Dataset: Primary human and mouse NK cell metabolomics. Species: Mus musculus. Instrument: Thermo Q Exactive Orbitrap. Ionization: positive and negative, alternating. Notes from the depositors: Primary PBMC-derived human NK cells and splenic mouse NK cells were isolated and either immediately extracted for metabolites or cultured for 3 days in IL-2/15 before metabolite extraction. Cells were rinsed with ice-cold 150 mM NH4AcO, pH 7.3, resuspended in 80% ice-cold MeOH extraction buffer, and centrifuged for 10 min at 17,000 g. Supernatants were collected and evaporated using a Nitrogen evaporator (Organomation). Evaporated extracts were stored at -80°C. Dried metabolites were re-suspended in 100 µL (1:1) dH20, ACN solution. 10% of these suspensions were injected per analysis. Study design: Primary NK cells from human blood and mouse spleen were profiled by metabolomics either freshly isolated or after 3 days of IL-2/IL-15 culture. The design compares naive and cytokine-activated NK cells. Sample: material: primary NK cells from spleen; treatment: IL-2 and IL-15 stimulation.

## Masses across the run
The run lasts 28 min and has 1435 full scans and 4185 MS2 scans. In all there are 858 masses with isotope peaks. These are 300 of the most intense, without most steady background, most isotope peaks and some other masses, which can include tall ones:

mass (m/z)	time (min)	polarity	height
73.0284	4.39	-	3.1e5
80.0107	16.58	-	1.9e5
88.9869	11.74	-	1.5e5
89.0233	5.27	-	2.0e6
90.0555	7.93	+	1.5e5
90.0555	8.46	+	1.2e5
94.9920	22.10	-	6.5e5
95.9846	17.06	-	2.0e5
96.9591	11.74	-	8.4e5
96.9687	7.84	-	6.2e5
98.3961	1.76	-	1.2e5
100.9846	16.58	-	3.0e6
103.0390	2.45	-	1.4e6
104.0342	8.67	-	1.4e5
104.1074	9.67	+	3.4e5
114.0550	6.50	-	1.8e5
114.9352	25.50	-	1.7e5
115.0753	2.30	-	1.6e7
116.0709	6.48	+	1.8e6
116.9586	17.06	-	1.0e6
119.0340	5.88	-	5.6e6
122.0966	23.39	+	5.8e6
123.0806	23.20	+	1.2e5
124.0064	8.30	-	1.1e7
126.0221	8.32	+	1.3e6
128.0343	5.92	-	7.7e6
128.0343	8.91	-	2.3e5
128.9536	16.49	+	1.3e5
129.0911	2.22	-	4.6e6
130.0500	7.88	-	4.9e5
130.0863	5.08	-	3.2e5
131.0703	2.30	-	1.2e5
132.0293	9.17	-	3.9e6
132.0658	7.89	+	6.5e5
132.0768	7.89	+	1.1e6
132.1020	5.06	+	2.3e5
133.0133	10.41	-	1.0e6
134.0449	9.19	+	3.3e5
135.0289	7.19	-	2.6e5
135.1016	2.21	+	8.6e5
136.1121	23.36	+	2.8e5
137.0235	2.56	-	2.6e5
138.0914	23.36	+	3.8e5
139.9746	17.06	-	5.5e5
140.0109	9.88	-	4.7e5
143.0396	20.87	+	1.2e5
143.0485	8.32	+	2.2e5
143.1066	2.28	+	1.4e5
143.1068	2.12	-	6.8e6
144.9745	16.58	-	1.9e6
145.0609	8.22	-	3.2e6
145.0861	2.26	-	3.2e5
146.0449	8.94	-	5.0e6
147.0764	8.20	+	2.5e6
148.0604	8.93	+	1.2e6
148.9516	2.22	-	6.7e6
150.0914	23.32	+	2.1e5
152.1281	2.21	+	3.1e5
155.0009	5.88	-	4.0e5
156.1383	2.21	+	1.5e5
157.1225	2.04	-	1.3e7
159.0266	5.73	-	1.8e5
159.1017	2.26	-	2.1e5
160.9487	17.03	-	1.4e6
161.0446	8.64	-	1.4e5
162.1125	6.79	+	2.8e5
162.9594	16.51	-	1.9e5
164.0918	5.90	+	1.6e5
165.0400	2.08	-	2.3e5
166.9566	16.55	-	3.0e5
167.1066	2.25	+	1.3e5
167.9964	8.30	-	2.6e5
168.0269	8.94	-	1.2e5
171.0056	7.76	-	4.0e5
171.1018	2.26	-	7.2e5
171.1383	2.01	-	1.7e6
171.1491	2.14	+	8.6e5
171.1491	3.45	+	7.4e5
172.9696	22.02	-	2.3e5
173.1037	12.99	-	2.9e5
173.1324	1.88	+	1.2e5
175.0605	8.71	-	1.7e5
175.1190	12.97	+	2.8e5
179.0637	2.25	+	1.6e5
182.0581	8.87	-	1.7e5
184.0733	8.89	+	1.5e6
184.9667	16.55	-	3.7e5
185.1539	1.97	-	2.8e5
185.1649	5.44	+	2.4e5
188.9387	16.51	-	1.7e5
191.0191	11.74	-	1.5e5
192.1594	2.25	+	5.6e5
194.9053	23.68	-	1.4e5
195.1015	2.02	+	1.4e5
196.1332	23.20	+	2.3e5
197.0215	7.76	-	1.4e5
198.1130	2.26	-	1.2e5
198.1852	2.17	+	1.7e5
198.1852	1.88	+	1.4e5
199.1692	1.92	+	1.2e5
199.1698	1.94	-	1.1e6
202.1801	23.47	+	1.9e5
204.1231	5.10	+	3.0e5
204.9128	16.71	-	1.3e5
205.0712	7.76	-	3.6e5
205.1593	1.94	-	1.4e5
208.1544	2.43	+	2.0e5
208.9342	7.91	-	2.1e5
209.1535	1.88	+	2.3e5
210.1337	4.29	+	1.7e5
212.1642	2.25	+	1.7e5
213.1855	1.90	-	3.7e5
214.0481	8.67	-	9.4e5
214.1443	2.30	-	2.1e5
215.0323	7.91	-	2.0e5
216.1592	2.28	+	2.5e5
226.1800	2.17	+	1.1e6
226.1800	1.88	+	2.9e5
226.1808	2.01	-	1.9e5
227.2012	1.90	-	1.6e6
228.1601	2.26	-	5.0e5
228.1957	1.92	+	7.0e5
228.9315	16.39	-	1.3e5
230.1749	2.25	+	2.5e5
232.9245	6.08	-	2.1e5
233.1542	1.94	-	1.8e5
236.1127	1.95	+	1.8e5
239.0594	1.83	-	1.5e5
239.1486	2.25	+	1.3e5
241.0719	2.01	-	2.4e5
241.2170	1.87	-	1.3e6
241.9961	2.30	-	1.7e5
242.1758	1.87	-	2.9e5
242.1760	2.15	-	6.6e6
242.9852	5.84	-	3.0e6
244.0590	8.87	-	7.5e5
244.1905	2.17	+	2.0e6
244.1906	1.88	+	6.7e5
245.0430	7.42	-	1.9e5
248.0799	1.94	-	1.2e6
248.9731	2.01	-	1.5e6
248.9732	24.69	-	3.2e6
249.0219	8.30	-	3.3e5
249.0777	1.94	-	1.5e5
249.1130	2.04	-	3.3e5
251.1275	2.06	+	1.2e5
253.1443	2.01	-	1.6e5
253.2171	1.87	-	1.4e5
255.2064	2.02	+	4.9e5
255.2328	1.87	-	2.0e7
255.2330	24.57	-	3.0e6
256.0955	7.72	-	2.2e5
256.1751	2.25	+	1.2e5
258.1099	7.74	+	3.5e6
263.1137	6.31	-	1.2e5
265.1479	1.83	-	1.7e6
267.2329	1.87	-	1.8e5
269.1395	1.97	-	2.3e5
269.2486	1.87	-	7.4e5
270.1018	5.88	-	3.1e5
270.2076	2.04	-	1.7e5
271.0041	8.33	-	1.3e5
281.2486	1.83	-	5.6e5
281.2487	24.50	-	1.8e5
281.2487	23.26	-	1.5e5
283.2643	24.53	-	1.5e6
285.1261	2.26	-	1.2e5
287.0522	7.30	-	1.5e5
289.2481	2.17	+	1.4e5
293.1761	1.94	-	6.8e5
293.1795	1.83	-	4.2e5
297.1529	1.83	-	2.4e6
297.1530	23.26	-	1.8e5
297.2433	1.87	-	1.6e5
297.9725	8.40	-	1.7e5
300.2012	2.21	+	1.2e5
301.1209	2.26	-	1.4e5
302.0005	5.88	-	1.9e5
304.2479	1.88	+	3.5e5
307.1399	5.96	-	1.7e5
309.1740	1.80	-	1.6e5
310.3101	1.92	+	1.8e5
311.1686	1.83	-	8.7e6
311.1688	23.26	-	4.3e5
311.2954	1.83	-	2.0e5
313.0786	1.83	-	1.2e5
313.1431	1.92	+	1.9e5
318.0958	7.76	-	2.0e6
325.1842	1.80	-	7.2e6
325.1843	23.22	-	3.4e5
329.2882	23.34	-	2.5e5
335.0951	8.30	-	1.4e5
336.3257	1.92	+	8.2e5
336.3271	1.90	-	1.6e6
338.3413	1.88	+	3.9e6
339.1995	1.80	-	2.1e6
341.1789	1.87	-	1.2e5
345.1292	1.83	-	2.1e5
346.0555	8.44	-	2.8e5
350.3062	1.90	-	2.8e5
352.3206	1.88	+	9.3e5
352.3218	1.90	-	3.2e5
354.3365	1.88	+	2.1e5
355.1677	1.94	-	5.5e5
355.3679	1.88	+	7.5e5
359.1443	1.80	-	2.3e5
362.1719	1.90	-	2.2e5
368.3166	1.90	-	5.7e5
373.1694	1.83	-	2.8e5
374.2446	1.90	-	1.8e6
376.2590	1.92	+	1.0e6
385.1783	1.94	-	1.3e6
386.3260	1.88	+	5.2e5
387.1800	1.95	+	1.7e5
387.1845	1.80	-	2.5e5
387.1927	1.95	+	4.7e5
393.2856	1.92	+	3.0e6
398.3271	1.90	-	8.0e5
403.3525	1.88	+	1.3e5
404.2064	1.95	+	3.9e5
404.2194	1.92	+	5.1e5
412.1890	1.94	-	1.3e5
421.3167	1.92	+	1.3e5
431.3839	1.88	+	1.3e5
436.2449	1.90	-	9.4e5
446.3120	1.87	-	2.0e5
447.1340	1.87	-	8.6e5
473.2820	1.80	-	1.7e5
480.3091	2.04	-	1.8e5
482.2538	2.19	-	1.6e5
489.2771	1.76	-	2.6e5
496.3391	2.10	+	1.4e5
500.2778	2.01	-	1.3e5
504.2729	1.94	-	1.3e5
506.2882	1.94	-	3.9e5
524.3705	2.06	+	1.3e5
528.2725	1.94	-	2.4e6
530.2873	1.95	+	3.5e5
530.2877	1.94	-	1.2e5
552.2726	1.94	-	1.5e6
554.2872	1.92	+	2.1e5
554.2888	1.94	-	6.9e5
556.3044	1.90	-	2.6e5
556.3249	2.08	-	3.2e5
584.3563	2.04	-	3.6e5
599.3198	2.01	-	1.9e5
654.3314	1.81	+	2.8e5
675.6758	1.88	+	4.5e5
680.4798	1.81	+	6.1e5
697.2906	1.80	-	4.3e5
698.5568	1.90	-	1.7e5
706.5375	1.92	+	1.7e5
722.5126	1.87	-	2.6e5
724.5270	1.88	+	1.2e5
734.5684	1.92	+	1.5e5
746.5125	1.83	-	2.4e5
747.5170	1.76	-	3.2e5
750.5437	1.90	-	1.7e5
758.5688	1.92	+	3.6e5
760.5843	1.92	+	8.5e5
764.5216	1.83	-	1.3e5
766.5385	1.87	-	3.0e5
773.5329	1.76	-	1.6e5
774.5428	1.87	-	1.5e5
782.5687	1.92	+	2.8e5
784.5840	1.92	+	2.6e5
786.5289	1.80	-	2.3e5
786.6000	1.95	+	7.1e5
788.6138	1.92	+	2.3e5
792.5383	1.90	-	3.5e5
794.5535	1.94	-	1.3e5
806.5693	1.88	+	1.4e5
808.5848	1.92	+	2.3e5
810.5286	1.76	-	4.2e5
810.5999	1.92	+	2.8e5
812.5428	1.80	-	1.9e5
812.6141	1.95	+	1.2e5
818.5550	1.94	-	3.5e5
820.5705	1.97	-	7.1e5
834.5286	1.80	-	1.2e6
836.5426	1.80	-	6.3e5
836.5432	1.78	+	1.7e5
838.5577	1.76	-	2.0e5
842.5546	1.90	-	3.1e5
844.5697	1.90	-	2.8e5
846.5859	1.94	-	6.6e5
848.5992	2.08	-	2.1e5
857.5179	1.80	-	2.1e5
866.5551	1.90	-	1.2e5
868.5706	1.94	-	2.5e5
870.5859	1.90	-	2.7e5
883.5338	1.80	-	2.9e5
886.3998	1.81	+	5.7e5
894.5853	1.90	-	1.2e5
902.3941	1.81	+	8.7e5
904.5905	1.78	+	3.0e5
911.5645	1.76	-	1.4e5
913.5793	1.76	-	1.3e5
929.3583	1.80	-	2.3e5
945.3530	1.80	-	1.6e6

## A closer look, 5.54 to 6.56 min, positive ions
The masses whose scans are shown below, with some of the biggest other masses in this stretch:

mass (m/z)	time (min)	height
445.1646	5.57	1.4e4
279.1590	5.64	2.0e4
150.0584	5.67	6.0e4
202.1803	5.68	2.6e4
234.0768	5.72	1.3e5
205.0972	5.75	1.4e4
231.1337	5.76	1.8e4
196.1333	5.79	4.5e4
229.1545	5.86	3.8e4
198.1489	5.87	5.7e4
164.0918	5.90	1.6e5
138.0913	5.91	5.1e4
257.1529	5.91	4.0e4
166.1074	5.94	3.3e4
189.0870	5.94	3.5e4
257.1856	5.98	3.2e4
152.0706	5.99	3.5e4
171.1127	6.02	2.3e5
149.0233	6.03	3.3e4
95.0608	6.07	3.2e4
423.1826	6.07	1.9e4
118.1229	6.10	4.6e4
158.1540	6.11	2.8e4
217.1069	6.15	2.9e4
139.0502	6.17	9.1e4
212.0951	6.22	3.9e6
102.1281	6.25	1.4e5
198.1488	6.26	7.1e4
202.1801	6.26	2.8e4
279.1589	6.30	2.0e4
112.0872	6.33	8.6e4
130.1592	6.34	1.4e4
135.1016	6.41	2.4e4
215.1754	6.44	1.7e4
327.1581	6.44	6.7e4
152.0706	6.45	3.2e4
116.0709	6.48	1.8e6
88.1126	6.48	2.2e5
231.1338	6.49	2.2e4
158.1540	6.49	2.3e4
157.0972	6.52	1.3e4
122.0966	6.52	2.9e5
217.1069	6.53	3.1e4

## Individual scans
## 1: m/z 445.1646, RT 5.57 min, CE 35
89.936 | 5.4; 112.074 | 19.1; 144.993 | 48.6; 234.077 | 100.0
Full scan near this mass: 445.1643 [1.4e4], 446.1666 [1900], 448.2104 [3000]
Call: Best ion formula, uncertain: C14H34N2NaO8S2+.

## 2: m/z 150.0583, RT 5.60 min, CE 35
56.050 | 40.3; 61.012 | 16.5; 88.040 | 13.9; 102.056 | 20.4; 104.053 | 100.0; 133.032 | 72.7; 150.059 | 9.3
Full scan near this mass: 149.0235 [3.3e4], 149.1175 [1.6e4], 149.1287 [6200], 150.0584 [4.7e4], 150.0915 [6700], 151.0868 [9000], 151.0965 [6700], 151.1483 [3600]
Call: Methionine, C5H11NO2S, [M+H]+, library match (level 2). SMILES CSCCC(N)C(=O)O.
Assigned peaks: 56.050 C3H6N+ (C2H6O2S lost); 61.012 C2H5S+ (C3H7NO2 lost); 102.056 C4H8NO2+ (CH4S lost); 104.053 C4H10NS+ (CH2O2 lost); 133.032 C5H9O2S+ (NH3 lost); 150.059 C5H12NO2S+ precursor

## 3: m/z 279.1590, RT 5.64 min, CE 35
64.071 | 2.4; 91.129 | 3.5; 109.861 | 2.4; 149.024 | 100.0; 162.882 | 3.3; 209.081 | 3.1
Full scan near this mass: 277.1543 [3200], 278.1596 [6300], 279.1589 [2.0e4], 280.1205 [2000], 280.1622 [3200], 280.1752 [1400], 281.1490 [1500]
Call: Likely formula C16H22O4 ([M+H]+, ion C16H23O4+). Likely class: Benzene and substituted derivatives.
Assigned peaks: 149.024 C8H5O3+ (C8H18O lost)

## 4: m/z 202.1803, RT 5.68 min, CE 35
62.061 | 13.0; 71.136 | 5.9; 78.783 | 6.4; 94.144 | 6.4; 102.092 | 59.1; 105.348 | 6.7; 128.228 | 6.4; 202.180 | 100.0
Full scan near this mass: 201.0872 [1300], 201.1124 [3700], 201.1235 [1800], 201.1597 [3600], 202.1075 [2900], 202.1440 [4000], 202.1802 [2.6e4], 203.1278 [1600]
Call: [M+H]+ of C11H23NO2; probably 4-Hydroxy-1-(2-hydroxyethyl)-2,2,6,6-tetramethylpiperidine, CC1(C)CC(O)CC(C)(C)N1CCO or a near isomer.
Chance of each structure for C11H23NO2 [M+H]+: 4-Hydroxy-1-(2-hydroxyethyl)-2,2,6,6-tetramethylpiperidine, CC1(C)CC(O)CC(C)(C)N1CCO (0.35); not listed (0.65)
Assigned peaks: 62.061 C2H8NO+ (C9H16O lost); 102.092 C5H12NO+ (C6H12O lost); 202.180 C11H24NO2+ precursor

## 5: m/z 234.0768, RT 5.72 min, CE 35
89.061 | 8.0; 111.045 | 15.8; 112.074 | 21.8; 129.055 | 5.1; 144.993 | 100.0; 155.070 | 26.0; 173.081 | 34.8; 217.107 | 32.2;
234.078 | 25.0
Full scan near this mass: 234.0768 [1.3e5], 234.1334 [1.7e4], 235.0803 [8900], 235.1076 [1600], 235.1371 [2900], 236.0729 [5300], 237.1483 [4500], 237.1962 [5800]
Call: Likely formula C7H17NO4S ([M+Na]+, ion C7H17NNaO4S+). Likely class: Organic sulfonic acids and derivatives.
Chance of each structure for C7H17NO4S [M+Na]+: C[N+](C)(CCO)CCCS(=O)(=O)[O-] (0.35); not listed (0.65)
Assigned peaks: 89.061 C4H9O2+ (C3H8NNaO2S lost); 111.045 C6H7O2+; 112.074 C4H11NNaO+ (C3H6O3S lost); 129.055 C6H9O3+; 144.993 C3H6NaO3S+ (C4H11NO lost); 155.070 C6H12NaO3+ (CH5NOS lost); 173.081 C6H14NaO4+ (CH3NS lost); 234.078 C7H17NNaO4S+ precursor

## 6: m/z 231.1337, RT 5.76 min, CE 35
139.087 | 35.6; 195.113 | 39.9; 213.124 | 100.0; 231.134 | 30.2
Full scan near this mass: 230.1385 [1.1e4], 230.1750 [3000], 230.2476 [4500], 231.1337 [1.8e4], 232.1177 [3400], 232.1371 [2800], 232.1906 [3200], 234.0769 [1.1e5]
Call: Best ion formula, uncertain: C10H19N2O4+.
Assigned peaks: 139.087 C7H11N2O+ (C3H8O3 lost); 195.113 C10H15N2O2+ (2 H2O lost); 213.124 C10H17N2O3+ (H2O lost); 231.134 C10H19N2O4+ precursor

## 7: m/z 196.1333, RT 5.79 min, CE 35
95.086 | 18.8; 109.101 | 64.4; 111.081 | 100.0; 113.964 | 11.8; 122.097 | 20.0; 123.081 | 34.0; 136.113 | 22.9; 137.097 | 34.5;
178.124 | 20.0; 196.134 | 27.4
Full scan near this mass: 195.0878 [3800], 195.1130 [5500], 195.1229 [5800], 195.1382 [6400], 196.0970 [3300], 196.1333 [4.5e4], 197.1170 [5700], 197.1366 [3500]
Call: The ion is C11H18NO2+.
Assigned peaks: 95.086 C7H11+ (C4H7NO2 lost); 109.101 C8H13+ (C3H5NO2 lost); 111.081 C7H11O+ (C4H7NO lost); 122.097 C8H12N+ (C3H6O2 lost); 123.081 C8H11O+ (C3H7NO lost); 136.113 C9H14N+ (C2H4O2 lost); 137.097 C9H13O+ (C2H5NO lost); 178.124 C11H16NO+ (H2O lost); 196.134 C11H18NO2+ precursor

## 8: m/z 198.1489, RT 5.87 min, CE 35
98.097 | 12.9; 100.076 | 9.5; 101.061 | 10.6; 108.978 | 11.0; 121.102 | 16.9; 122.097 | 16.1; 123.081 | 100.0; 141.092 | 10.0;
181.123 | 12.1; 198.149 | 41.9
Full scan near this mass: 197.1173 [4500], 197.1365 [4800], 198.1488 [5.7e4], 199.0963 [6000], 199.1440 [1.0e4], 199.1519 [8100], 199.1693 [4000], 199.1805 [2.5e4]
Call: The ion is C11H20NO2+.
Assigned peaks: 98.097 C6H12N+ (C5H8O2 lost); 100.076 C5H10NO+ (C6H10O lost); 101.061 C5H9O2+ (C6H11N lost); 121.102 C9H13+ (C2H7NO2 lost); 122.097 C8H12N+ (C3H8O2 lost); 123.081 C8H11O+ (C3H9NO lost); 141.092 C8H13O2+ (C3H7N lost); 181.123 C11H17O2+ (NH3 lost); 198.149 C11H20NO2+ precursor

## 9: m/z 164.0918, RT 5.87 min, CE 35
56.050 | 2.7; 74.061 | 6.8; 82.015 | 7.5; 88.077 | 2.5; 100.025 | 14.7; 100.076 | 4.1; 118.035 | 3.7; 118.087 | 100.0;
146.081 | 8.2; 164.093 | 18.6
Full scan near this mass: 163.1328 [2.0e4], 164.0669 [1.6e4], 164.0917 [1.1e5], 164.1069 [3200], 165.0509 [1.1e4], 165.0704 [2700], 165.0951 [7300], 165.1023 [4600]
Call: Neutral formula C6H13NO4 ([M+H]+); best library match Bicine, SMILES O=C(O)CN(CCO)CCO.
Assigned peaks: 56.050 C3H6N+ (C3H8O4 lost); 74.061 C3H8NO+ (C3H6O3 lost); 88.077 C4H10NO+ (C2H4O3 lost); 100.076 C5H10NO+ (CH2O2 + H2O lost); 118.087 C5H12NO2+ (CH2O2 lost); 146.081 C6H12NO3+ (H2O lost); 164.093 C6H14NO4+ precursor

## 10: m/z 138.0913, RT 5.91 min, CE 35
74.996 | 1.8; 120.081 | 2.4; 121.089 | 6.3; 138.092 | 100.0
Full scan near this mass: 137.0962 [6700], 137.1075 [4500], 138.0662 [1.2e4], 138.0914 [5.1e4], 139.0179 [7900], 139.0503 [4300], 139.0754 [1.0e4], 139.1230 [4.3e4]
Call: The ion is C8H12NO+.
Chance of each structure for C8H11NO [M+H]+: N-methyl-N-(2-methylphenyl)hydroxylamine, Cc1ccccc1N(C)O (0.06); N-(2,6-dimethylphenyl)hydroxylamine, Cc1cccc(C)c1NO (0.05); C=C1CC[N+]2([O-])CCC=C12 (in silico) (0.03); not listed (0.86)
Assigned peaks: 120.081 C8H10N+ (H2O lost); 138.092 C8H12NO+ precursor

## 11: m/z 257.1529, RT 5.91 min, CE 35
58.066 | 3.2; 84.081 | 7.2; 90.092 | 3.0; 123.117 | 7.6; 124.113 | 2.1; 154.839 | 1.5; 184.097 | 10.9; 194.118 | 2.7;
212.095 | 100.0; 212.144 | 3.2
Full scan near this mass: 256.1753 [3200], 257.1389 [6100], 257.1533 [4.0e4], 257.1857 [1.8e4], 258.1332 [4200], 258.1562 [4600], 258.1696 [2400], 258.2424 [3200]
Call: Losses from the precursor: C2H7N to 212.095. Fragments with one fitting formula: 84.081 C5H10N+. No formula scored well. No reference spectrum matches.

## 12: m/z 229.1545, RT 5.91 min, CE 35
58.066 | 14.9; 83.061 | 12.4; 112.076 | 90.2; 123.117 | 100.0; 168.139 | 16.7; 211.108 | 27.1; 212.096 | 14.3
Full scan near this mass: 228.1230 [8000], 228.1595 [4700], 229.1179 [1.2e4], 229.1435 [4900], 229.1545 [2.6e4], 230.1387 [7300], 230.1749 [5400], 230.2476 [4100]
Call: Tentatively CC1(C)CC(NC(=O)C(=O)O)CC(C)(C)N1 (C11H20N2O3, [M+H]+).
Chance of each structure for C11H20N2O3 [M+H]+: CC1(C)CC(NC(=O)C(=O)O)CC(C)(C)N1 (0.52); not listed (0.48)
Assigned peaks: 58.066 C3H8N+ (C8H13NO3 lost); 83.061 C4H7N2+ (C7H14O3 lost); 112.076 C6H10NO+ (C5H11NO2 lost); 123.117 C9H15+ (C2H6N2O3 lost); 168.139 C10H18NO+ (CH3NO2 lost)

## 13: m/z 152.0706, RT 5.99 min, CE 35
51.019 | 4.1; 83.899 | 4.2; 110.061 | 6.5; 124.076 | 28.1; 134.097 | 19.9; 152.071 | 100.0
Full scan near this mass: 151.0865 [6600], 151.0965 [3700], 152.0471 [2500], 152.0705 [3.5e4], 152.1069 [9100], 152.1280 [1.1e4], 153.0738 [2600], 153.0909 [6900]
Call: The ion is C8H10NO2+.
Chance of each structure for C8H9NO2 [M+H]+: 4,5-dihydro-2H-isoindole-1,3-diol, Oc1[nH]c(O)c2c1C=CCC2 (0.12); 3-hydroxy-2,5-dimethylpyridine-4-carbaldehyde, Cc1cnc(C)c(O)c1C=O (0.04); (2,4-dimethyl-3-pyridinyl) formate, Cc1ccnc(C)c1OC=O (0.04); not listed (0.80)
Assigned peaks: 110.061 C6H8NO+ (C2H2O lost); 124.076 C7H10NO+ (CO lost); 152.071 C8H10NO2+ precursor

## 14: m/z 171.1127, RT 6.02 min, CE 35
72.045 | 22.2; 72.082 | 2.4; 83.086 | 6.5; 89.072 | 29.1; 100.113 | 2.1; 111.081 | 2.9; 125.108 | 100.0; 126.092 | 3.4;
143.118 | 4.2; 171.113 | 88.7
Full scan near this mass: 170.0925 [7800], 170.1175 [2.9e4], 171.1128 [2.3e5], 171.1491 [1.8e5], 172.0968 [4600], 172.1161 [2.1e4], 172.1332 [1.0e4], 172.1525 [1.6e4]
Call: Likely formula C8H14N2O2 ([M+H]+, ion C8H15N2O2+). Likely class: Carboxylic acids and derivatives.
Assigned peaks: 72.045 C3H6NO+ (C5H9NO lost); 83.086 C6H11+ (C2H4N2O2 lost); 89.072 C3H9N2O+ (C5H6O lost); 125.108 C7H13N2+ (CH2O2 lost); 143.118 C7H15N2O+ (CO lost); 171.113 C8H15N2O2+ precursor

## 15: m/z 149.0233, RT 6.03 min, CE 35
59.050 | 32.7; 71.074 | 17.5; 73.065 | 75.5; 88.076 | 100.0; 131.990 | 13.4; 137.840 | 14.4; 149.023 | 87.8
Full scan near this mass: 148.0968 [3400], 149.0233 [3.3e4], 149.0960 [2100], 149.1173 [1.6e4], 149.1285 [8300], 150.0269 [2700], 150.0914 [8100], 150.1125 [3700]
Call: The ion is C8H5O3+. May be an in-source fragment. Some main peaks are unassigned, so the spectrum may be mixed.

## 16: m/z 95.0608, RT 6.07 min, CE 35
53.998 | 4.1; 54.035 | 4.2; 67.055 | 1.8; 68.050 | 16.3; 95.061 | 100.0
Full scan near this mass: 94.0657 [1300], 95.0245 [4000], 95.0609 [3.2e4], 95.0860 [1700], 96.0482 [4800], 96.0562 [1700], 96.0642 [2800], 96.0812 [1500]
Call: Likely formula C5H6N2 ([M+H]+, ion C5H7N2+).
Chance of each structure for C5H6N2 [M+H]+: Glutaronitrile, N#CCCCC#N (0.07); 2-methylpyrazine, Cc1cnccn1 (0.07); not listed (0.86)
Assigned peaks: 54.035 C3H4N+ (C2H3N lost); 68.050 C4H6N+ (HCN lost); 95.061 C5H7N2+ precursor

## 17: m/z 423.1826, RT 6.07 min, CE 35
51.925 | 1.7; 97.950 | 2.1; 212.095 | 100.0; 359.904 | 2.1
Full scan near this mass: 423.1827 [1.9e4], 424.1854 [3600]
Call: The ion is C14H35N2O8S2+. This ion alone may not settle the call.
Assigned peaks: 212.095 C7H18NO4S+

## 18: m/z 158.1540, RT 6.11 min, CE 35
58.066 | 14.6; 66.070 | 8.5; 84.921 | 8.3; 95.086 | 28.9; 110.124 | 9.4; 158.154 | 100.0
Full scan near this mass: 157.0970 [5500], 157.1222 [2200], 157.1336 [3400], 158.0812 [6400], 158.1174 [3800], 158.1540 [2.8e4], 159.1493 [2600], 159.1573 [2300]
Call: The ion is C9H20NO+.
Chance of each structure: 1-(1,1-dimethylpiperidin-1-ium-2-yl)ethanol, CC(O)C1CCCC[N+]1(C)C as [M]+ (0.14); 2,2,6,6-Tetramethyl-4-piperidinol, CC1(C)CC(O)CC(C)(C)N1 as [M+H]+ (0.07); 1-(1,1-dimethylpiperidin-1-ium-4-yl)ethanol, CC(O)C1CC[N+](C)(C)CC1 as [M]+ (0.05); 2-[(dimethylamino)methyl]cyclohexan-1-ol, CN(C)CC1CCCCC1O as [M+H]+ (0.04); not listed (0.70)
Assigned peaks: 58.066 C3H8N+ (C6H12O lost); 95.086 C7H11+; 158.154 C9H20NO+ precursor

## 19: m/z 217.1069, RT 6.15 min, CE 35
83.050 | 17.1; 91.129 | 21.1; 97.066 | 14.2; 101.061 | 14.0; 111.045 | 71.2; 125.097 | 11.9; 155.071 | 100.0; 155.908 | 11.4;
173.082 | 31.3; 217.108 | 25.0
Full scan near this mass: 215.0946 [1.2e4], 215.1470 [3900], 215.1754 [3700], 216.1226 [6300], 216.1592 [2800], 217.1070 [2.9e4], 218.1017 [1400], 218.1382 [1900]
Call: The ion is C10H17O5+.
Chance of each structure: bis(2-hydroxyethyl) hexanedioate, O=C(CCCCC(=O)OCCO)OCCO as [M+H-H2O]+ (0.14); Lactone G (AA-DEG), O=C1CCCCC(=O)OCCOCCO1 as [M+H]+ (0.14); 6-[2-(2-hydroxyethoxy)ethoxy]-6-oxohexanoic acid, O=C(O)CCCCC(=O)OCCOCCO as [M+H-H2O]+ (0.10); not listed (0.62)
Assigned peaks: 83.050 C5H7O+ (C5H10O4 lost); 97.066 C6H9O+ (C4H8O4 lost); 101.061 C5H9O2+ (C5H8O3 lost); 111.045 C6H7O2+ (C4H10O3 lost); 125.097 C8H13O+ (C2H4O4 lost); 155.071 C8H11O3+ (C2H6O2 lost); 173.082 C8H13O4+ (C2H4O lost); 217.108 C10H17O5+ precursor

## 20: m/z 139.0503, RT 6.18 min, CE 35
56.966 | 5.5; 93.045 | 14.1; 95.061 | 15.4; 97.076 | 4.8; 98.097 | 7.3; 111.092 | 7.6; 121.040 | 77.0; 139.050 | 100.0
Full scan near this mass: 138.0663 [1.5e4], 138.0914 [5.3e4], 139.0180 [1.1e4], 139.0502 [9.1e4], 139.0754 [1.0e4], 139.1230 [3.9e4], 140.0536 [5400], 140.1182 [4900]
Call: [M+H]+ of C6H6N2O2; probably Urocanic acid, O=C(O)C=Cc1cnc[nH]1 or a near isomer. Likely class: Azoles.
Chance of each structure for C6H6N2O2 [M+H]+: Urocanic acid, O=C(O)C=Cc1cnc[nH]1 (0.40); not listed (0.60)
Assigned peaks: 93.045 C5H5N2+ (CH2O2 lost); 95.061 C5H7N2+ (CO2 lost); 121.040 C6H5N2O+ (H2O lost); 139.050 C6H7N2O2+ precursor

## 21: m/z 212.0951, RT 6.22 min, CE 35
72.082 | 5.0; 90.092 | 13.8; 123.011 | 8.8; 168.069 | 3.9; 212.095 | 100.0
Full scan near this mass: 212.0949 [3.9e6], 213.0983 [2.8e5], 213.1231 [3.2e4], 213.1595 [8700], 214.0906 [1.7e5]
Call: The ion is C7H18NO4S+. Likely class: Organic sulfonic acids and derivatives.
Assigned peaks: 72.082 C4H10N+ (C3H8O4S lost); 90.092 C4H12NO+ (C3H6O3S lost); 123.011 C3H7O3S+ (C4H11NO lost); 168.069 C5H14NO3S+ (C2H4O lost); 212.095 C7H18NO4S+ precursor

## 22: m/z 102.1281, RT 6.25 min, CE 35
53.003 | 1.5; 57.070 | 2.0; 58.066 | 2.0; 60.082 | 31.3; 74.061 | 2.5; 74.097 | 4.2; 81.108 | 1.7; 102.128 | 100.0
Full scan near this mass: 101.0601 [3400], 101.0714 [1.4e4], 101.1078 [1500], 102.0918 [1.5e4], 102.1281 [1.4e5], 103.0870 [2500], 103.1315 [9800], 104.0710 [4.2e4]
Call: The ion is C6H16N+.
Assigned peaks: 57.070 C4H9+ (C2H7N lost); 58.066 C3H8N+ (C3H8 lost); 60.082 C3H10N+ (C3H6 lost); 74.097 C4H12N+ (C2H4 lost); 102.128 C6H16N+ precursor

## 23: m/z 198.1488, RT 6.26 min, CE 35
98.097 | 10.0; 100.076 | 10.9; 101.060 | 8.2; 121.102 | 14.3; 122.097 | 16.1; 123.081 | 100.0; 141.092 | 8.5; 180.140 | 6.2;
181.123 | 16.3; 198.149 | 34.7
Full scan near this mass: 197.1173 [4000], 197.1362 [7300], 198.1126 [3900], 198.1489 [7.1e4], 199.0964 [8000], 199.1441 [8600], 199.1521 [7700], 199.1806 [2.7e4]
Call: The ion is C11H20NO2+.
Assigned peaks: 98.097 C6H12N+ (C5H8O2 lost); 100.076 C5H10NO+ (C6H10O lost); 101.060 C5H9O2+ (C6H11N lost); 121.102 C9H13+ (C2H7NO2 lost); 122.097 C8H12N+ (C3H8O2 lost); 123.081 C8H11O+ (C3H9NO lost); 141.092 C8H13O2+ (C3H7N lost); 180.140 C11H18NO+ (H2O lost); 181.123 C11H17O2+ (NH3 lost); 198.149 C11H20NO2+ precursor

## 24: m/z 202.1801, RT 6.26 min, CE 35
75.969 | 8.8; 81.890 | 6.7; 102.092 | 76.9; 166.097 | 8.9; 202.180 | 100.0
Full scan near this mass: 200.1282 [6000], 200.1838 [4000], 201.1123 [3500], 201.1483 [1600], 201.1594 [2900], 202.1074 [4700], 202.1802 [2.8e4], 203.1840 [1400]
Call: The ion is C11H24NO2+.
Chance of each structure for C11H23NO2 [M+H]+: 4-Hydroxy-1-(2-hydroxyethyl)-2,2,6,6-tetramethylpiperidine, CC1(C)CC(O)CC(C)(C)N1CCO (0.14); not listed (0.86)
Assigned peaks: 102.092 C5H12NO+ (C6H12O lost); 202.180 C11H24NO2+ precursor

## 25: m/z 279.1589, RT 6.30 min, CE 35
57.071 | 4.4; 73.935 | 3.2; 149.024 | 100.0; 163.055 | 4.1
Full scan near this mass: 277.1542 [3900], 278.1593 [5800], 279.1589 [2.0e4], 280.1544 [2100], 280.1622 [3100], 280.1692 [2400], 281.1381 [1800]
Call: [M+H]+ of C16H22O4; a weak lead is Diisobutyl phthalate, CC(C)COC(=O)c1ccccc1C(=O)OCC(C)C or something close to it. Likely class: Benzene and substituted derivatives.
Assigned peaks: 57.071 C4H9+; 149.024 C8H5O3+ (C8H18O lost); 163.055 C13H7+

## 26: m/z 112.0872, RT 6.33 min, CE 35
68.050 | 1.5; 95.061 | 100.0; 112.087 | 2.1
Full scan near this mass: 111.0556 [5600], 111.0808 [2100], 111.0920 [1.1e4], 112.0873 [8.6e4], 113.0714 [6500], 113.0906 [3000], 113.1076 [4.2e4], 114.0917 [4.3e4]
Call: [M+H]+ of C5H9N3: Histamine, NCCc1c[nH]cn1, or an isomer much like it. Likely class: Organonitrogen compounds.
Chance of each structure for C5H9N3 [M+H]+: Histamine, NCCc1c[nH]cn1 (0.48); not listed (0.52)
Assigned peaks: 95.061 C5H7N2+ (NH3 lost); 112.087 C5H10N3+ precursor

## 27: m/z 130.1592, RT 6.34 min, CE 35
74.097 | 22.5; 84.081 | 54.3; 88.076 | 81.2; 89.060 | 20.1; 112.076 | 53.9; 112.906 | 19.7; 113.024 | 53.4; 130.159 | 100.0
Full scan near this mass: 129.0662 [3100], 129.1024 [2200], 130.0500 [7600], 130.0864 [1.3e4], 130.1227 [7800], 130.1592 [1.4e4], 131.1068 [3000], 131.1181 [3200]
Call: The ion is C8H20N+. Some main peaks are unassigned, so the spectrum may be mixed. The spectrum may be mixed.

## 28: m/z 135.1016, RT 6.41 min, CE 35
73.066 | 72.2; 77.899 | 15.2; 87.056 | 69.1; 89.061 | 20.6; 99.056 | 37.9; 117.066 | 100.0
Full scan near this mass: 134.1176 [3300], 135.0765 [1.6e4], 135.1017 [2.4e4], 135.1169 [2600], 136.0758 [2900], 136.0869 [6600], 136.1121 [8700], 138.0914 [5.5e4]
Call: The ion is C6H15O3+. Some main peaks are unassigned, so the spectrum may be mixed.

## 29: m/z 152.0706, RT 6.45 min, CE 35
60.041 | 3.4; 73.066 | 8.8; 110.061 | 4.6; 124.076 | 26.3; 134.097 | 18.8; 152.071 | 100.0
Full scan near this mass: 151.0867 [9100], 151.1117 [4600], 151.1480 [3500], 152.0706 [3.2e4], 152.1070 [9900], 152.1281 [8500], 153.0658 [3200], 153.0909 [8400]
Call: The ion is C8H10NO2+.

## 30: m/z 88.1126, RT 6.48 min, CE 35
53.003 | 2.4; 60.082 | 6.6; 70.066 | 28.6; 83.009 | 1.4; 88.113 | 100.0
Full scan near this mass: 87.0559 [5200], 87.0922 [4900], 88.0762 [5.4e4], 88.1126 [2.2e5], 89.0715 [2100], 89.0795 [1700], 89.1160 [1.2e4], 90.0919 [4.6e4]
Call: Best ion formula, uncertain: C5H14N+.

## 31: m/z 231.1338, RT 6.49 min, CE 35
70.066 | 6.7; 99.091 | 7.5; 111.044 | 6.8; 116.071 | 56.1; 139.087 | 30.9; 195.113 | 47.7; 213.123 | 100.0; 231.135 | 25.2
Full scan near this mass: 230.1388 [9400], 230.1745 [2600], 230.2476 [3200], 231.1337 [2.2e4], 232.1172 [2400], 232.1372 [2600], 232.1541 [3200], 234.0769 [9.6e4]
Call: Best ion formula, uncertain: C10H19N2O4+.
Assigned peaks: 70.066 C4H8N+ (C6H11NO4 lost); 99.091 C5H11N2+ (C5H8O4 lost); 111.044 C6H7O2+ (C4H12N2O2 lost); 116.071 C5H10NO2+ (C5H9NO2 lost); 139.087 C7H11N2O+ (C3H8O3 lost); 195.113 C10H15N2O2+ (2 H2O lost); 213.123 C10H17N2O3+ (H2O lost); 231.135 C10H19N2O4+ precursor

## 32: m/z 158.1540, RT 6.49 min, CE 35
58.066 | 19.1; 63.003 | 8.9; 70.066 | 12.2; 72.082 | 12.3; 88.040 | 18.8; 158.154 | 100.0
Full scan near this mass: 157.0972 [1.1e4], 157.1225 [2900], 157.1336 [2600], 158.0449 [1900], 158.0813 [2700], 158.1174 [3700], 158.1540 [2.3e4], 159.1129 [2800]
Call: Likely formula C9H19NO ([M+H]+, ion C9H20NO+).
Chance of each structure: 2,2,6,6-Tetramethyl-4-piperidinol, CC1(C)CC(O)CC(C)(C)N1 as [M+H]+ (0.21); 1-(1,1-dimethylpiperidin-1-ium-2-yl)ethanol, CC(O)C1CCCC[N+]1(C)C as [M]+ (0.04); not listed (0.75)
Assigned peaks: 58.066 C3H8N+ (C6H12O lost); 70.066 C4H8N+ (C5H12O lost); 72.082 C4H10N+ (C5H10O lost); 158.154 C9H20NO+ precursor

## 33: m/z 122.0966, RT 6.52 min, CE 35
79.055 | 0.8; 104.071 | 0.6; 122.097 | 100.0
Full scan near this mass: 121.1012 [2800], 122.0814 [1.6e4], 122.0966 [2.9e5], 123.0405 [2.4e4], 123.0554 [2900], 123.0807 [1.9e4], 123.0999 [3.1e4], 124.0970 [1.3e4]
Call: The ion is C8H12N+. A better scan would help confirm this.
Assigned peaks: 79.055 C6H7+ (C2H5N lost); 122.097 C8H12N+ precursor

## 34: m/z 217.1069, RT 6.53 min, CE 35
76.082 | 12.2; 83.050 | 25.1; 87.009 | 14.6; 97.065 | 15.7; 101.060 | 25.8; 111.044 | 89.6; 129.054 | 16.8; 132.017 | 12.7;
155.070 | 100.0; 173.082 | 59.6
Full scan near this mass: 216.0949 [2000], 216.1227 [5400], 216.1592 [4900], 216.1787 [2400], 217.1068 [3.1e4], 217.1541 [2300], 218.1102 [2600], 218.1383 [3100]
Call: [M+H]+ of C10H16O5; a weak lead is Lactone G (AA-DEG), O=C1CCCCC(=O)OCCOCCO1 or something close to it.
Chance of each structure for C10H16O5 [M+H]+: Lactone G (AA-DEG), O=C1CCCCC(=O)OCCOCCO1 (0.30); not listed (0.70)
Assigned peaks: 83.050 C5H7O+ (C5H10O4 lost); 87.009 C3H3O3+ (C7H14O2 lost); 97.065 C6H9O+ (C4H8O4 lost); 101.060 C5H9O2+ (C5H8O3 lost); 111.044 C6H7O2+ (C4H10O3 lost); 129.054 C6H9O3+ (C4H8O2 lost); 155.070 C8H11O3+ (C2H6O2 lost); 173.082 C8H13O4+ (C2H4O lost)

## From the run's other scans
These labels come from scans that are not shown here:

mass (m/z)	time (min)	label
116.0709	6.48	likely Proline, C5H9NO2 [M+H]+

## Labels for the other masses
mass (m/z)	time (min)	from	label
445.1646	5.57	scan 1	tentatively C14H34N2NaO8S2+
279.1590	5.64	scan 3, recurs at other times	probably C16H22O4 [M+H]+ (perhaps background, or a peak's tail)
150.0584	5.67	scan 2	putatively Methionine, C5H11NO2S [M+H]+
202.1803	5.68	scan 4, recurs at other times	likely 4-Hydroxy-1-(2-hydroxyethyl)-2,2,6,6-tetramethylpiperidine or an isomer, C11H23NO2 [M+H]+, usually a lab contaminant (perhaps background, or a peak's tail)
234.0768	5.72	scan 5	probably C7H17NO4S [M+Na]+
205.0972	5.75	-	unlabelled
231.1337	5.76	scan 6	tentatively C10H19N2O4+
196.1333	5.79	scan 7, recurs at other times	C11H18NO2+ (perhaps background, or a peak's tail)
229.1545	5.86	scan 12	tentatively CC1(C)CC(NC(=O)C(=O)O)CC(C)(C)N1, C11H20N2O3 [M+H]+, usually a lab contaminant
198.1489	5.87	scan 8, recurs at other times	C11H20NO2+ (perhaps background, or a peak's tail)
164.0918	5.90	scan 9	putatively Bicine, C6H13NO4 [M+H]+, usually a lab contaminant
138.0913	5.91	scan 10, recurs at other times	C8H12NO+ (perhaps background, or a peak's tail)
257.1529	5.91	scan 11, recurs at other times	unlabelled (perhaps background, or a peak's tail)
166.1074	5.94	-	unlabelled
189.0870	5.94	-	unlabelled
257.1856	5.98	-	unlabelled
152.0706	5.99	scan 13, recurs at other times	C8H10NO2+ (perhaps background, or a peak's tail)
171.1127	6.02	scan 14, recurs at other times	probably C8H14N2O2 [M+H]+ (perhaps background, or a peak's tail)
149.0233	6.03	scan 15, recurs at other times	probably C8H5O3+ (the spectrum may be mixed) (perhaps background, or a peak's tail)
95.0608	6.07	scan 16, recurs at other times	probably C5H6N2 [M+H]+ (perhaps background, or a peak's tail)
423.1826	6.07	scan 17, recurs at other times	probably C14H35N2O8S2+ (perhaps background, or a peak's tail)
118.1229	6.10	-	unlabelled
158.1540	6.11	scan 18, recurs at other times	C9H20NO+ (perhaps background, or a peak's tail)
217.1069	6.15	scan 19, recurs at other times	C10H17O5+ (perhaps background, or a peak's tail)
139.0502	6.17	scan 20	likely Urocanic acid or an isomer, C6H6N2O2 [M+H]+
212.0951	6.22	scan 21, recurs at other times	C7H18NO4S+ (perhaps background, or a peak's tail)
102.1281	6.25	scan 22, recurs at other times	C6H16N+ (perhaps background, or a peak's tail)
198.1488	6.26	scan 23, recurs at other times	C11H20NO2+ (perhaps background, or a peak's tail)
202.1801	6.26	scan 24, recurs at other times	C11H24NO2+ (perhaps background, or a peak's tail)
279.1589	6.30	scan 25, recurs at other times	tentatively Diisobutyl phthalate or an isomer, C16H22O4 [M+H]+, usually a lab contaminant (perhaps background, or a peak's tail)
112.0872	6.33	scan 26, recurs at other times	Histamine or an isomer, C5H9N3 [M+H]+ (perhaps background, or a peak's tail)
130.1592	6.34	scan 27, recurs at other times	probably C8H20N+ (the spectrum may be mixed) (perhaps background, or a peak's tail)
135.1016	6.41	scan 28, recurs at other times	probably C6H15O3+ (the spectrum may be mixed) (perhaps background, or a peak's tail)
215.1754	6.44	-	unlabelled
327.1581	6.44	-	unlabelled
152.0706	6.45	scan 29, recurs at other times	probably C8H10NO2+ (perhaps background, or a peak's tail)
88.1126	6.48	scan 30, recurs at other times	tentatively C5H14N+ (perhaps background, or a peak's tail)
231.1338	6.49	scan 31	tentatively C10H19N2O4+
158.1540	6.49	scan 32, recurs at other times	probably C9H19NO [M+H]+ (perhaps background, or a peak's tail)
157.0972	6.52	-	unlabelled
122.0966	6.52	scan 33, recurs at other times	probably C8H12N+ (perhaps background, or a peak's tail)
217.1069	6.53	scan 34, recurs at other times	tentatively Lactone G (AA-DEG) or an isomer, C10H16O5 [M+H]+, usually a lab contaminant (perhaps background, or a peak's tail)